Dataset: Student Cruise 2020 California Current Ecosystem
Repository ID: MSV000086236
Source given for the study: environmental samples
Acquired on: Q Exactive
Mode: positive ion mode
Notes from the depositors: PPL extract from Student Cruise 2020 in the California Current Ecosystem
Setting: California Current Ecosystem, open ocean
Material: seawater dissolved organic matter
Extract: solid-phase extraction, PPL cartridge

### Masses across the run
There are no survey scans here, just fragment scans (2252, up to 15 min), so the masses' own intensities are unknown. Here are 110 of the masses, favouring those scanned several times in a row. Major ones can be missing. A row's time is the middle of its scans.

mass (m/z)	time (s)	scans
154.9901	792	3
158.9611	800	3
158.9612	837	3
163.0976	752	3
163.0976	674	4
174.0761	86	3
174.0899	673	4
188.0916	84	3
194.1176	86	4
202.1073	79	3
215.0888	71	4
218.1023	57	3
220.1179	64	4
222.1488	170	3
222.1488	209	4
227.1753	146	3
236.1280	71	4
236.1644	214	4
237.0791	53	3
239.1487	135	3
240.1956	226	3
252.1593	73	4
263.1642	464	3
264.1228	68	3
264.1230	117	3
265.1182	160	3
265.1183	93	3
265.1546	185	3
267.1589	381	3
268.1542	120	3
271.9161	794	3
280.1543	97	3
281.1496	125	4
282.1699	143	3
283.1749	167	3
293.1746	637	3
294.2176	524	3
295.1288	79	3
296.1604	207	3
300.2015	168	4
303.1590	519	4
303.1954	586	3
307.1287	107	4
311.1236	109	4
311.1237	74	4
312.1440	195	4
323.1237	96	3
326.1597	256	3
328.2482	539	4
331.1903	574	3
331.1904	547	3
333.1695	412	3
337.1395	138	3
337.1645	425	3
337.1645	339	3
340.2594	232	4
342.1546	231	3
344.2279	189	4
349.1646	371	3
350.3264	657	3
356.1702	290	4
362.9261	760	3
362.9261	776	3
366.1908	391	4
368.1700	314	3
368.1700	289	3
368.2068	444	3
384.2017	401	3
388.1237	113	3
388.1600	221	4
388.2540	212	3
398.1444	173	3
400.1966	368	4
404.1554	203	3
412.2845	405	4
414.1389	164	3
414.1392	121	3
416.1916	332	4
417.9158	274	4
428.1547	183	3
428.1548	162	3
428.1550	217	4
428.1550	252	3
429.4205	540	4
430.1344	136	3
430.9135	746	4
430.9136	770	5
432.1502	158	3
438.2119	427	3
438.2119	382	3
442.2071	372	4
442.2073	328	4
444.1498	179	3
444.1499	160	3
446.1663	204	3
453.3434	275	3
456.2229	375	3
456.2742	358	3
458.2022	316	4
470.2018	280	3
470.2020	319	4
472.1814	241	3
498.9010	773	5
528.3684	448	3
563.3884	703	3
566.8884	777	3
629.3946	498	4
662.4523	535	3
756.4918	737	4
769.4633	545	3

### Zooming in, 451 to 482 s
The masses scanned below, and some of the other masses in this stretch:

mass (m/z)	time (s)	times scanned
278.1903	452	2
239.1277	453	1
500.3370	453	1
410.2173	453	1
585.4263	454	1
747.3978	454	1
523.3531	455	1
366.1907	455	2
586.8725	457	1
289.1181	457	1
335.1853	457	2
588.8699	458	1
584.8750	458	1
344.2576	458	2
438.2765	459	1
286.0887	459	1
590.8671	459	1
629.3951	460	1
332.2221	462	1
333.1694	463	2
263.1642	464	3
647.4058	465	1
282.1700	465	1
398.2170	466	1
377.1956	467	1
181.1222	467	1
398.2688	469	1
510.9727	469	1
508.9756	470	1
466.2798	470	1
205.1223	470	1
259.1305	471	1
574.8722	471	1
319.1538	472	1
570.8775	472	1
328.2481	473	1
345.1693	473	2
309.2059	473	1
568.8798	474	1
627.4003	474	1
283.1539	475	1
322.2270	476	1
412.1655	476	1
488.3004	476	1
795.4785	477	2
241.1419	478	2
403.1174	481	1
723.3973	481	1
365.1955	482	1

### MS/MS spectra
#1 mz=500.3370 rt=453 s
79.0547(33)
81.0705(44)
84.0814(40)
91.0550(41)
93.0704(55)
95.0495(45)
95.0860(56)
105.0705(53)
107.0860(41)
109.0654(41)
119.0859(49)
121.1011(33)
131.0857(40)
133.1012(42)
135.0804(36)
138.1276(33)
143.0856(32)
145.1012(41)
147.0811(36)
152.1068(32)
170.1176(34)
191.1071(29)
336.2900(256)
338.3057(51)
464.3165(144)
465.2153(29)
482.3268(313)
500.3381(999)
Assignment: Ion formula C30H46NO5+; adduct and structure open. (p = 1.00).
Fragment ions: 79.0547 = C6H7+ | 81.0705 = C6H9+ | 84.0814 = C5H10N+ | 91.0550 = C7H7+ | 93.0704 = C7H9+ | 95.0495 = C6H7O+ | 95.0860 = C7H11+ | 105.0705 = C8H9+ | 107.0860 = C8H11+ | 109.0654 = C7H9O+ | 119.0859 = C9H11+ | 121.1011 = C9H13+ | 131.0857 = C10H11+ | 133.1012 = C10H13+ | 135.0804 = C9H11O+ | 138.1276 = C9H16N+ | 143.0856 = C11H11+ | 145.1012 = C11H13+ | 147.0811 = C10H11O+ | 152.1068 = C9H14NO+ | 170.1176 = C9H16NO2+ | 191.1071 = C12H15O2+ | 336.2900 = C21H38NO2+ | 338.3057 = C21H40NO2+ | 464.3165 = C30H42NO3+ (2 H2O lost) | 482.3268 = C30H44NO4+ (H2O lost) | 500.3381 = C30H46NO5+ (precursor)

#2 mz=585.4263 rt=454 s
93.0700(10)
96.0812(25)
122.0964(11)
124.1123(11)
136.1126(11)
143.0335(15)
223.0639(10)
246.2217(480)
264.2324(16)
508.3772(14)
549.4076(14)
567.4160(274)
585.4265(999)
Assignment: Ion formula C35H57N2O5+; adduct and structure open. (p = 0.99).
Fragment ions: 96.0812 = C6H10N+ | 246.2217 = C17H28N+ | 567.4160 = C35H55N2O4+ (H2O lost) | 585.4265 = C35H57N2O5+ (precursor)

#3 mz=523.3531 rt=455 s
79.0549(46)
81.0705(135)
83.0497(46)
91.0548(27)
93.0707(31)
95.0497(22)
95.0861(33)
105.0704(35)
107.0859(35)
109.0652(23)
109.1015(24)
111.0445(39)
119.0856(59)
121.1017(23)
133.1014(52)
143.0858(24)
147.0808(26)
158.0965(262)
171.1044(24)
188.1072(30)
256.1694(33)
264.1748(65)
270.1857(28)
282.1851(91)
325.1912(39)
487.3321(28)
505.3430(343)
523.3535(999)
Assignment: Ion formula C32H47N2O4+; adduct and structure open. (p = 0.93).
Fragment ions: 79.0549 = C6H7+ | 81.0705 = C6H9+ | 83.0497 = C5H7O+ | 91.0548 = C7H7+ | 93.0707 = C7H9+ | 95.0497 = C6H7O+ | 95.0861 = C7H11+ | 105.0704 = C8H9+ | 107.0859 = C8H11+ | 109.0652 = C7H9O+ | 109.1015 = C8H13+ | 111.0445 = C6H7O2+ | 119.0856 = C9H11+ | 121.1017 = C9H13+ | 133.1014 = C10H13+ | 143.0858 = C11H11+ | 147.0808 = C10H11O+ | 158.0965 = C11H12N+ | 188.1072 = C12H14NO+ | 256.1694 = C17H22NO+ | 264.1748 = C19H22N+ | 270.1857 = C18H24NO+ | 282.1851 = C19H24NO+ | 325.1912 = C20H25N2O2+ | 487.3321 = C32H43N2O2+ (2 H2O lost) | 505.3430 = C32H45N2O3+ (H2O lost) | 523.3535 = C32H47N2O4+ (precursor)

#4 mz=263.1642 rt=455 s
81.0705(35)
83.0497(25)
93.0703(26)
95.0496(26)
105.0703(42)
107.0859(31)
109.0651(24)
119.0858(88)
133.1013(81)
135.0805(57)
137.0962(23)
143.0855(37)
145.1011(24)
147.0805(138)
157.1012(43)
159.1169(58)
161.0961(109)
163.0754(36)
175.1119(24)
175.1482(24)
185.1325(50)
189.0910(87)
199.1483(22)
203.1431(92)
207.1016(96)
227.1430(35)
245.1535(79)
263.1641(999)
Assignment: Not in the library, but it fragments like Terrecyclic Acid (C=C1C(=O)CC2C3CCC(C(=O)O)C12CC3(C)C) offset by +14.0157 = +CH2. So [M+H]+ of C16H22O3. The scaffold is a hypothesis.
Fragment ions: 93.0703 = C7H9+ | 105.0703 = C8H9+ | 107.0859 = C8H11+ | 109.0651 = C7H9O+ | 119.0858 = C9H11+ | 133.1013 = C10H13+ | 137.0962 = C9H13O+ | 143.0855 = C11H11+ | 145.1011 = C11H13+ | 147.0805 = C10H11O+ | 157.1012 = C12H13+ | 159.1169 = C12H15+ | 161.0961 = C11H13O+ | 175.1119 = C12H15O+ (C4H8O2 lost) | 175.1482 = C13H19+ (C3H4O3 lost) | 185.1325 = C14H17+ (C2H6O3 lost) | 189.0910 = C12H13O2+ (C4H10O lost) | 199.1483 = C15H19+ (CH2O2 + H2O lost) | 203.1431 = C14H19O+ (C2H4O2 lost) | 207.1016 = C12H15O3+ (C4H8 lost) | 227.1430 = C16H19O+ (2 H2O lost) | 245.1535 = C16H21O2+ (H2O lost) | 263.1641 = C16H23O3+ (precursor)

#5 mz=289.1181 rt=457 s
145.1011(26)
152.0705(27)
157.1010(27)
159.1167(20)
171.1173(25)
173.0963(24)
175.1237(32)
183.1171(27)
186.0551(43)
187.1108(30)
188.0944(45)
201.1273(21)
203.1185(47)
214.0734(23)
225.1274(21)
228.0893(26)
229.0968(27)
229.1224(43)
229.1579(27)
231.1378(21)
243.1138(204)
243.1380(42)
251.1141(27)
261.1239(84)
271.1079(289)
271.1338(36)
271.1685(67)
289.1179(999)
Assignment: Ion C15H17N2O4+, likely [M+H]+ of C15H16N2O4; structure open. (p = 0.95).
Fragment ions: 145.1011 = C11H13+ | 152.0705 = C8H10NO2+ | 157.1010 = C12H13+ | 159.1167 = C12H15+ | 171.1173 = C13H15+ | 173.0963 = C12H13O+ | 175.1237 = C11H15N2+ | 183.1171 = C14H15+ | 186.0551 = C11H8NO2+ | 188.0944 = C11H12N2O+• | 201.1273 = C14H17O+ (CN2O3 lost) | 203.1185 = C12H15N2O+ (C3H2O3 lost) | 243.1138 = C14H15N2O2+ (CH2O2 lost) | 261.1239 = C14H17N2O3+ (CO lost) | 271.1079 = C15H15N2O3+ (H2O lost) | 289.1179 = C15H17N2O4+ (precursor)

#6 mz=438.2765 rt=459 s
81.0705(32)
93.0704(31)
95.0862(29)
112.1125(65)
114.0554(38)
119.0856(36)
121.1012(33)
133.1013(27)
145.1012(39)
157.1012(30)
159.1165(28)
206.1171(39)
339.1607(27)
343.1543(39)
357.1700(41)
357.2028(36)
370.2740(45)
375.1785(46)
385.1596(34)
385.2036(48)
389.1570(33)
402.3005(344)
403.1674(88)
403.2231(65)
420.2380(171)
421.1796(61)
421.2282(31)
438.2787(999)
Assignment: Losses from the precursor: HCl to 402.3005. Fragments with one fitting formula: 157.1012 C12H13+, 145.1012 C11H13+, 133.1013 C10H13+, 121.1012 C9H13+, 119.0856 C9H11+, 114.0554 C5H8NO2+, 112.1125 C7H14N+, 95.0862 C7H11+, 93.0704 C7H9+, 81.0705 C6H9+. No confident formula. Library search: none.

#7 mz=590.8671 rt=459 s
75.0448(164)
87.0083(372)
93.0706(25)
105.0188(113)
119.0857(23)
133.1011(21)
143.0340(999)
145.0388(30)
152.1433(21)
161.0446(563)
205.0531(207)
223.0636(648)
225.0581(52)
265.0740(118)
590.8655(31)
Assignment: Fragments with one fitting formula: 105.0188 C3H5O4+, 87.0083 C3H3O3+, 75.0448 C3H7O2+. No confident formula. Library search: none.

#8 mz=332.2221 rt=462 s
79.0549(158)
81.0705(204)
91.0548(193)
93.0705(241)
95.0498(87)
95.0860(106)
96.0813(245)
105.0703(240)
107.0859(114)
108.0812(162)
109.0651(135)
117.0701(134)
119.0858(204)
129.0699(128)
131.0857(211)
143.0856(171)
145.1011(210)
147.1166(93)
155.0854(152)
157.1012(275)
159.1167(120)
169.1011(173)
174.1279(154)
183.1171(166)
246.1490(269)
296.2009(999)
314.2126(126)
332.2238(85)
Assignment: Ion formula C20H30NO3+; adduct and structure open. (p = 1.00).
Fragment ions: 79.0549 = C6H7+ | 81.0705 = C6H9+ | 91.0548 = C7H7+ | 93.0705 = C7H9+ | 95.0498 = C6H7O+ | 95.0860 = C7H11+ | 96.0813 = C6H10N+ | 105.0703 = C8H9+ | 107.0859 = C8H11+ | 108.0812 = C7H10N+ | 109.0651 = C7H9O+ | 117.0701 = C9H9+ | 119.0858 = C9H11+ | 129.0699 = C10H9+ | 131.0857 = C10H11+ | 143.0856 = C11H11+ | 145.1011 = C11H13+ | 147.1166 = C11H15+ | 155.0854 = C12H11+ | 157.1012 = C12H13+ | 159.1167 = C12H15+ | 169.1011 = C13H13+ | 174.1279 = C12H16N+ | 183.1171 = C14H15+ | 246.1490 = C15H20NO2+ (C5H10O lost) | 296.2009 = C20H26NO+ (2 H2O lost) | 314.2126 = C20H28NO2+ (H2O lost) | 332.2238 = C20H30NO3+ (precursor)

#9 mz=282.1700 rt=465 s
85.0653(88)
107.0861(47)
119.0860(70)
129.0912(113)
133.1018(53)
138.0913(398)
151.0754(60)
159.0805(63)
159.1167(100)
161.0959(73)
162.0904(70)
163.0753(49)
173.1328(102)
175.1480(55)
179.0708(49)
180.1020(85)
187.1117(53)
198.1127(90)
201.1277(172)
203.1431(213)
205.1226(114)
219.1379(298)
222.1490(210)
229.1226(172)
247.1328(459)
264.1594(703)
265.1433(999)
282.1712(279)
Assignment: Ion formula C15H24NO4+; adduct and structure open. (p = 1.00).
Fragment ions: 85.0653 = C5H9O+ | 107.0861 = C8H11+ | 119.0860 = C9H11+ | 129.0912 = C7H13O2+ | 133.1018 = C10H13+ | 151.0754 = C9H11O2+ | 159.1167 = C12H15+ | 161.0959 = C11H13O+ | 163.0753 = C10H11O2+ | 173.1328 = C13H17+ | 175.1480 = C13H19+ | 179.0708 = C10H11O3+ | 180.1020 = C10H14NO2+ | 187.1117 = C13H15O+ | 198.1127 = C10H16NO3+ (C5H8O lost) | 201.1277 = C14H17O+ | 203.1431 = C14H19O+ (CH5NO3 lost) | 205.1226 = C13H17O2+ (C2H7NO2 lost) | 219.1379 = C14H19O2+ (CH5NO2 lost) | 222.1490 = C13H20NO2+ (C2H4O2 lost) | 229.1226 = C15H17O2+ (2 H2O + NH3 lost) | 247.1328 = C15H19O3+ (H2O + NH3 lost) | 264.1594 = C15H22NO3+ (H2O lost) | 265.1433 = C15H21O4+ (NH3 lost) | 282.1712 = C15H24NO4+ (precursor)

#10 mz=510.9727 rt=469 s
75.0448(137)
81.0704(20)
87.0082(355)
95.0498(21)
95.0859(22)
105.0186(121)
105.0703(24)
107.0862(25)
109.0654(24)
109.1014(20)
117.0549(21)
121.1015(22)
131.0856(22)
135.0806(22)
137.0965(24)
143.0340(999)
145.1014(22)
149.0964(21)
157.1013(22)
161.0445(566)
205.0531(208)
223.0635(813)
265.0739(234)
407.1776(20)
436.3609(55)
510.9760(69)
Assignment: Fragments with one fitting formula: 105.0186 C3H5O4+, 87.0082 C3H3O3+, 75.0448 C3H7O2+. No confident formula. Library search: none.

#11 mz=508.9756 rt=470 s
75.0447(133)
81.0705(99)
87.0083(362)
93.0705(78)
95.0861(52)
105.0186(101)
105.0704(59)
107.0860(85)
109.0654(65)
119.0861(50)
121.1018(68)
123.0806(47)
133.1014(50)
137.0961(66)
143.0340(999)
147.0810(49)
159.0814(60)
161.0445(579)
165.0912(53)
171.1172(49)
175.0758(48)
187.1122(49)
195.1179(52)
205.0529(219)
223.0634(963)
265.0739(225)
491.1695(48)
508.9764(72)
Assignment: Fragments with one fitting formula: 137.0961 C9H13O+, 133.1014 C10H13+, 121.1018 C9H13+, 109.0654 C7H9O+, 107.0860 C8H11+, 105.0704 C8H9+, 105.0186 C3H5O4+, 95.0861 C7H11+, 93.0705 C7H9+, 87.0083 C3H3O3+, 81.0705 C6H9+, 75.0447 C3H7O2+. No confident formula. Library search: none.

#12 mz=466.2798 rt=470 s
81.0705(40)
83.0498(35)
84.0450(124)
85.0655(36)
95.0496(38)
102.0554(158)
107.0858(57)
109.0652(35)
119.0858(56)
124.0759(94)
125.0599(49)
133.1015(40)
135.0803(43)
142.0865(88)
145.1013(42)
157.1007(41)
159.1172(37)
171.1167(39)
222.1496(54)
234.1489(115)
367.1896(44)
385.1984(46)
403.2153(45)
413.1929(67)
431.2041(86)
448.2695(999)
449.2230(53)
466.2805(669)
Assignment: Ion formula C25H40NO7+; adduct and structure open. (p = 1.00).
Fragment ions: 81.0705 = C6H9+ | 84.0450 = C4H6NO+ | 102.0554 = C4H8NO2+ | 107.0858 = C8H11+ | 119.0858 = C9H11+ | 124.0759 = C7H10NO+ | 125.0599 = C7H9O2+ | 135.0803 = C9H11O+ | 142.0865 = C7H12NO2+ | 145.1013 = C11H13+ | 157.1007 = C12H13+ | 222.1496 = C13H20NO2+ | 234.1489 = C14H20NO2+ | 448.2695 = C25H38NO6+ (H2O lost) | 466.2805 = C25H40NO7+ (precursor)

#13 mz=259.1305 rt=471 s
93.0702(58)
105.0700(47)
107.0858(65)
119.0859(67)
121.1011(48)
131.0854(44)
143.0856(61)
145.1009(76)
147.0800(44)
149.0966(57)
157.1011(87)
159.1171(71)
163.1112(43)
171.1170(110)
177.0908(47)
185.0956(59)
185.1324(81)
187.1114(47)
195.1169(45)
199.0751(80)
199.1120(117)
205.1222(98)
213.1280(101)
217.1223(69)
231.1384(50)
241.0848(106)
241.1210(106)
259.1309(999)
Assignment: Ion formula probably C14H20NaO3+. (p = 0.63).
Fragment ions: 93.0702 = C7H9+ | 105.0700 = C8H9+ | 107.0858 = C8H11+ | 119.0859 = C9H11+ | 121.1011 = C9H13+ | 131.0854 = C10H11+ | 143.0856 = C11H11+ | 145.1009 = C11H13+ | 147.0800 = C10H11O+ | 149.0966 = C10H13O+ | 157.1011 = C12H13+ | 159.1171 = C12H15+ | 171.1170 = C13H15+ | 177.0908 = C11H13O2+ (C3H7NaO lost) | 185.1324 = C14H17+ | 187.1114 = C13H15O+ | 199.1120 = C14H15O+ | 205.1222 = C13H17O2+ (CH3NaO lost) | 217.1223 = C14H17O2+ | 241.1210 = C14H18NaO2+ (H2O lost) | 259.1309 = C14H20NaO3+ (precursor)

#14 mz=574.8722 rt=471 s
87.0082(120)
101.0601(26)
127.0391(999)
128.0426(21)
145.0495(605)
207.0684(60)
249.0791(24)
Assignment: Fragments with one fitting formula: 127.0391 C6H7O3+, 87.0082 C3H3O3+. No confident formula. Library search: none.

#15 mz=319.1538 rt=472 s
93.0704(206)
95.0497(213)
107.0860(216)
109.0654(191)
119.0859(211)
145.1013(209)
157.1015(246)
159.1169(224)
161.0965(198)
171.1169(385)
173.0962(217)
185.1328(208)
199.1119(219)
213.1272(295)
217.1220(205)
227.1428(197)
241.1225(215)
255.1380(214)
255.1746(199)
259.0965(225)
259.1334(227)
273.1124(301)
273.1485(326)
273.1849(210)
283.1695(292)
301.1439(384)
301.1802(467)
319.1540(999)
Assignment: Ion formula C18H23O5+; adduct and structure open. (p = 1.00).
Fragment ions: 93.0704 = C7H9+ | 95.0497 = C6H7O+ | 107.0860 = C8H11+ | 109.0654 = C7H9O+ | 119.0859 = C9H11+ | 145.1013 = C11H13+ | 157.1015 = C12H13+ | 159.1169 = C12H15+ | 161.0965 = C11H13O+ | 171.1169 = C13H15+ | 173.0962 = C12H13O+ | 185.1328 = C14H17+ | 199.1119 = C14H15O+ | 213.1272 = C15H17O+ | 217.1220 = C14H17O2+ | 227.1428 = C16H19O+ (C2H4O4 lost) | 241.1225 = C16H17O2+ (C2H6O3 lost) | 255.1380 = C17H19O2+ (CH2O2 + H2O lost) | 259.0965 = C15H15O4+ (C3H8O lost) | 259.1334 = C16H19O3+ (C2H4O2 lost) | 273.1124 = C16H17O4+ (C2H6O lost) | 273.1485 = C17H21O3+ (CH2O2 lost) | 301.1439 = C18H21O4+ (H2O lost) | 319.1540 = C18H23O5+ (precursor)

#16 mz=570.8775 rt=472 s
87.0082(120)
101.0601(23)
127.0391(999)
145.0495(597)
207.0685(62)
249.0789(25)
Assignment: Fragments with one fitting formula: 127.0391 C6H7O3+, 87.0082 C3H3O3+. No confident formula. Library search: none.

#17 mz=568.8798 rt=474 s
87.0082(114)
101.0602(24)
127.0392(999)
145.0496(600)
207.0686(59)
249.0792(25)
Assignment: Formula candidates: C11H13BrCl2N2NaO14+, score 0.70. Top candidate: [M+Na]+ of C11H13BrCl2N2O14. Under C11H13BrCl2N2NaO14+: assigned ions: 145.0496 C6H9O4+, 127.0392 C6H7O3+, 87.0082 C3H3O3+. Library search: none.

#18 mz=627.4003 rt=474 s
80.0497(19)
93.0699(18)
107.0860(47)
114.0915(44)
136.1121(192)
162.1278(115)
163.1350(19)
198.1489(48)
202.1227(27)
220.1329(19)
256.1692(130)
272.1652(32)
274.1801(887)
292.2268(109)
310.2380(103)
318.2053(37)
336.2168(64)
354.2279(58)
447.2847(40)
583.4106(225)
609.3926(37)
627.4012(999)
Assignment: Ion C36H55N2O7+, likely [M+H]+ of C36H54N2O7; structure open. (p = 0.87).
Fragment ions: 107.0860 = C8H11+ | 114.0915 = C6H12NO+ | 136.1121 = C9H14N+ | 162.1278 = C11H16N+ | 198.1489 = C11H20NO2+ | 274.1801 = C17H24NO2+ | 292.2268 = C18H30NO2+ | 310.2380 = C18H32NO3+ | 336.2168 = C19H30NO4+ | 354.2279 = C19H32NO5+ | 583.4106 = C35H55N2O5+ (CO2 lost) | 609.3926 = C36H53N2O6+ (H2O lost) | 627.4012 = C36H55N2O7+ (precursor)

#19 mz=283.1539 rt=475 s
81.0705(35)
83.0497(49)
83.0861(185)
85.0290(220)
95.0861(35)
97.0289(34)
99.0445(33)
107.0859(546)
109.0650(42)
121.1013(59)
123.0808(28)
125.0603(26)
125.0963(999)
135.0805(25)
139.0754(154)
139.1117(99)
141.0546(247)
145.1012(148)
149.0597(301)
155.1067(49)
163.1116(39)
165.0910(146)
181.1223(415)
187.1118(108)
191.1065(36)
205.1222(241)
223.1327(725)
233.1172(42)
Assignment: Ion C15H23O5+, likely [M+H]+ of C15H22O5; structure open. (p = 0.89).
Fragment ions: 83.0497 = C5H7O+ | 83.0861 = C6H11+ | 85.0290 = C4H5O2+ | 107.0859 = C8H11+ | 109.0650 = C7H9O+ | 121.1013 = C9H13+ | 125.0963 = C8H13O+ | 139.0754 = C8H11O2+ | 139.1117 = C9H15O+ | 141.0546 = C7H9O3+ | 145.1012 = C11H13+ | 149.0597 = C9H9O2+ | 155.1067 = C9H15O2+ | 165.0910 = C10H13O2+ | 181.1223 = C11H17O2+ | 187.1118 = C13H15O+ | 205.1222 = C13H17O2+ (C2H6O3 lost) | 223.1327 = C13H19O3+ (C2H4O2 lost) | 233.1172 = C14H17O3+

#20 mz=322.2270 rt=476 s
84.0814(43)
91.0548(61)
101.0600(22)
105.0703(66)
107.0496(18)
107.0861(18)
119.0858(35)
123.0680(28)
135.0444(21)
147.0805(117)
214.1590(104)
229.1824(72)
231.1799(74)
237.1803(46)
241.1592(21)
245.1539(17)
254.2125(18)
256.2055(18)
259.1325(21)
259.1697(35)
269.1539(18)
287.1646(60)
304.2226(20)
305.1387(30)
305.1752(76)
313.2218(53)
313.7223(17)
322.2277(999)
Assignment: Fragments with one fitting formula: 119.0858 C9H11+, 107.0861 C8H11+, 107.0496 C7H7O+, 105.0703 C8H9+, 101.0600 C5H9O2+, 91.0548 C7H7+, 84.0814 C5H10N+. Often a marker: 91.0548 (benzyl or tropylium), 84.0814 (lysine or pipecolate immonium); isomers are possible. No confident formula. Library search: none.

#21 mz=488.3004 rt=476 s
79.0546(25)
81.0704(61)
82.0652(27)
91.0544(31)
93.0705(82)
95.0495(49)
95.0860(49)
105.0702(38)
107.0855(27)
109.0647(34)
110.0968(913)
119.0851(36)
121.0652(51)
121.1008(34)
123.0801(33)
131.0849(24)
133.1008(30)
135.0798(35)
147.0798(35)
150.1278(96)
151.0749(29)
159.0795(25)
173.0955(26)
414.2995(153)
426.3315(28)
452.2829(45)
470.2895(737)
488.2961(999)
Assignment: Fragments with one fitting formula: 150.1278 C10H16N+, 121.0652 C8H9O+, 110.0968 C7H12N+, 95.0860 C7H11+, 95.0495 C6H7O+, 93.0705 C7H9+, 81.0704 C6H9+. No confident formula. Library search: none.

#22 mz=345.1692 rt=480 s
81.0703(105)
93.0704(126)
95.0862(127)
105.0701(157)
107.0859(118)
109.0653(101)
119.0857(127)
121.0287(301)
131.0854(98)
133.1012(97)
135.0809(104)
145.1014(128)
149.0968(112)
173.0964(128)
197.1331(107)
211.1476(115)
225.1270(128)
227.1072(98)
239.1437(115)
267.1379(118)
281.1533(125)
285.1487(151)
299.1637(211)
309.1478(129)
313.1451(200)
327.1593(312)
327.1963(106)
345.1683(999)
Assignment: Losses from the precursor: H2O to 327.1593, CH4O to 313.1451, CH2O2 to 299.1637, C2H4O2 to 285.1487. Fragments with one fitting formula: 149.0968 C10H13O+, 145.1014 C11H13+, 135.0809 C9H11O+, 133.1012 C10H13+, 131.0854 C10H11+, 119.0857 C9H11+, 109.0653 C7H9O+, 107.0859 C8H11+, 105.0701 C8H9+, 95.0862 C7H11+, 93.0704 C7H9+, 81.0703 C6H9+. No confident formula. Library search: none.

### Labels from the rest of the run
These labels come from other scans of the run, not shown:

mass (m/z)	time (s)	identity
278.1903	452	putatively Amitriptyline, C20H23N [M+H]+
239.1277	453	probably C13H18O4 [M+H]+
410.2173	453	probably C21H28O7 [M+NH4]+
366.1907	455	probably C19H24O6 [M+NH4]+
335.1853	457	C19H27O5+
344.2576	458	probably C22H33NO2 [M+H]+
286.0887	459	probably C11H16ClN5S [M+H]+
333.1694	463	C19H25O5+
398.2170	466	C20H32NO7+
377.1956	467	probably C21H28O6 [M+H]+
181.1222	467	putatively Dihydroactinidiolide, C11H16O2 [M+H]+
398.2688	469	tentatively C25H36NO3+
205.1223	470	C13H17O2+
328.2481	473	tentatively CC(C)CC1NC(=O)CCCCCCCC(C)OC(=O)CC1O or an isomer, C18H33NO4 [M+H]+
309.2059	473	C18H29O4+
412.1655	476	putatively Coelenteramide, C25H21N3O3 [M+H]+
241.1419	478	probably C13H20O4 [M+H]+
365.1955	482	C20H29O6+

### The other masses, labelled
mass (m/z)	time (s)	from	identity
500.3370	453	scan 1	C30H46NO5+
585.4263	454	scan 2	C35H57N2O5+
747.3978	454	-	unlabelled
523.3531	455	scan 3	C32H47N2O4+
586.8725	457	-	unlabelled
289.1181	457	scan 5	probably C15H16N2O4 [M+H]+
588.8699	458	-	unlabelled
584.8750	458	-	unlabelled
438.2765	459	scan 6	unlabelled
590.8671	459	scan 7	unlabelled
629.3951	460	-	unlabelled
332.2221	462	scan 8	C20H30NO3+
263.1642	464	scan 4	probably C16H22O3 [M+H]+
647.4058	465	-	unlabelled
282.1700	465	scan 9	C15H24NO4+
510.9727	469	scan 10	unlabelled
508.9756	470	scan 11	unlabelled
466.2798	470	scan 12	C25H40NO7+
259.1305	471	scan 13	tentatively C14H20NaO3+
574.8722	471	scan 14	unlabelled
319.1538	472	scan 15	C18H23O5+
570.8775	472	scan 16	unlabelled
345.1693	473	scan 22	unlabelled
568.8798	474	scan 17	unlabelled
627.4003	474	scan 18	probably C36H54N2O7 [M+H]+
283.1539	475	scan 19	probably C15H22O5 [M+H]+
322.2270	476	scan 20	unlabelled
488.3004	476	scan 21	unlabelled
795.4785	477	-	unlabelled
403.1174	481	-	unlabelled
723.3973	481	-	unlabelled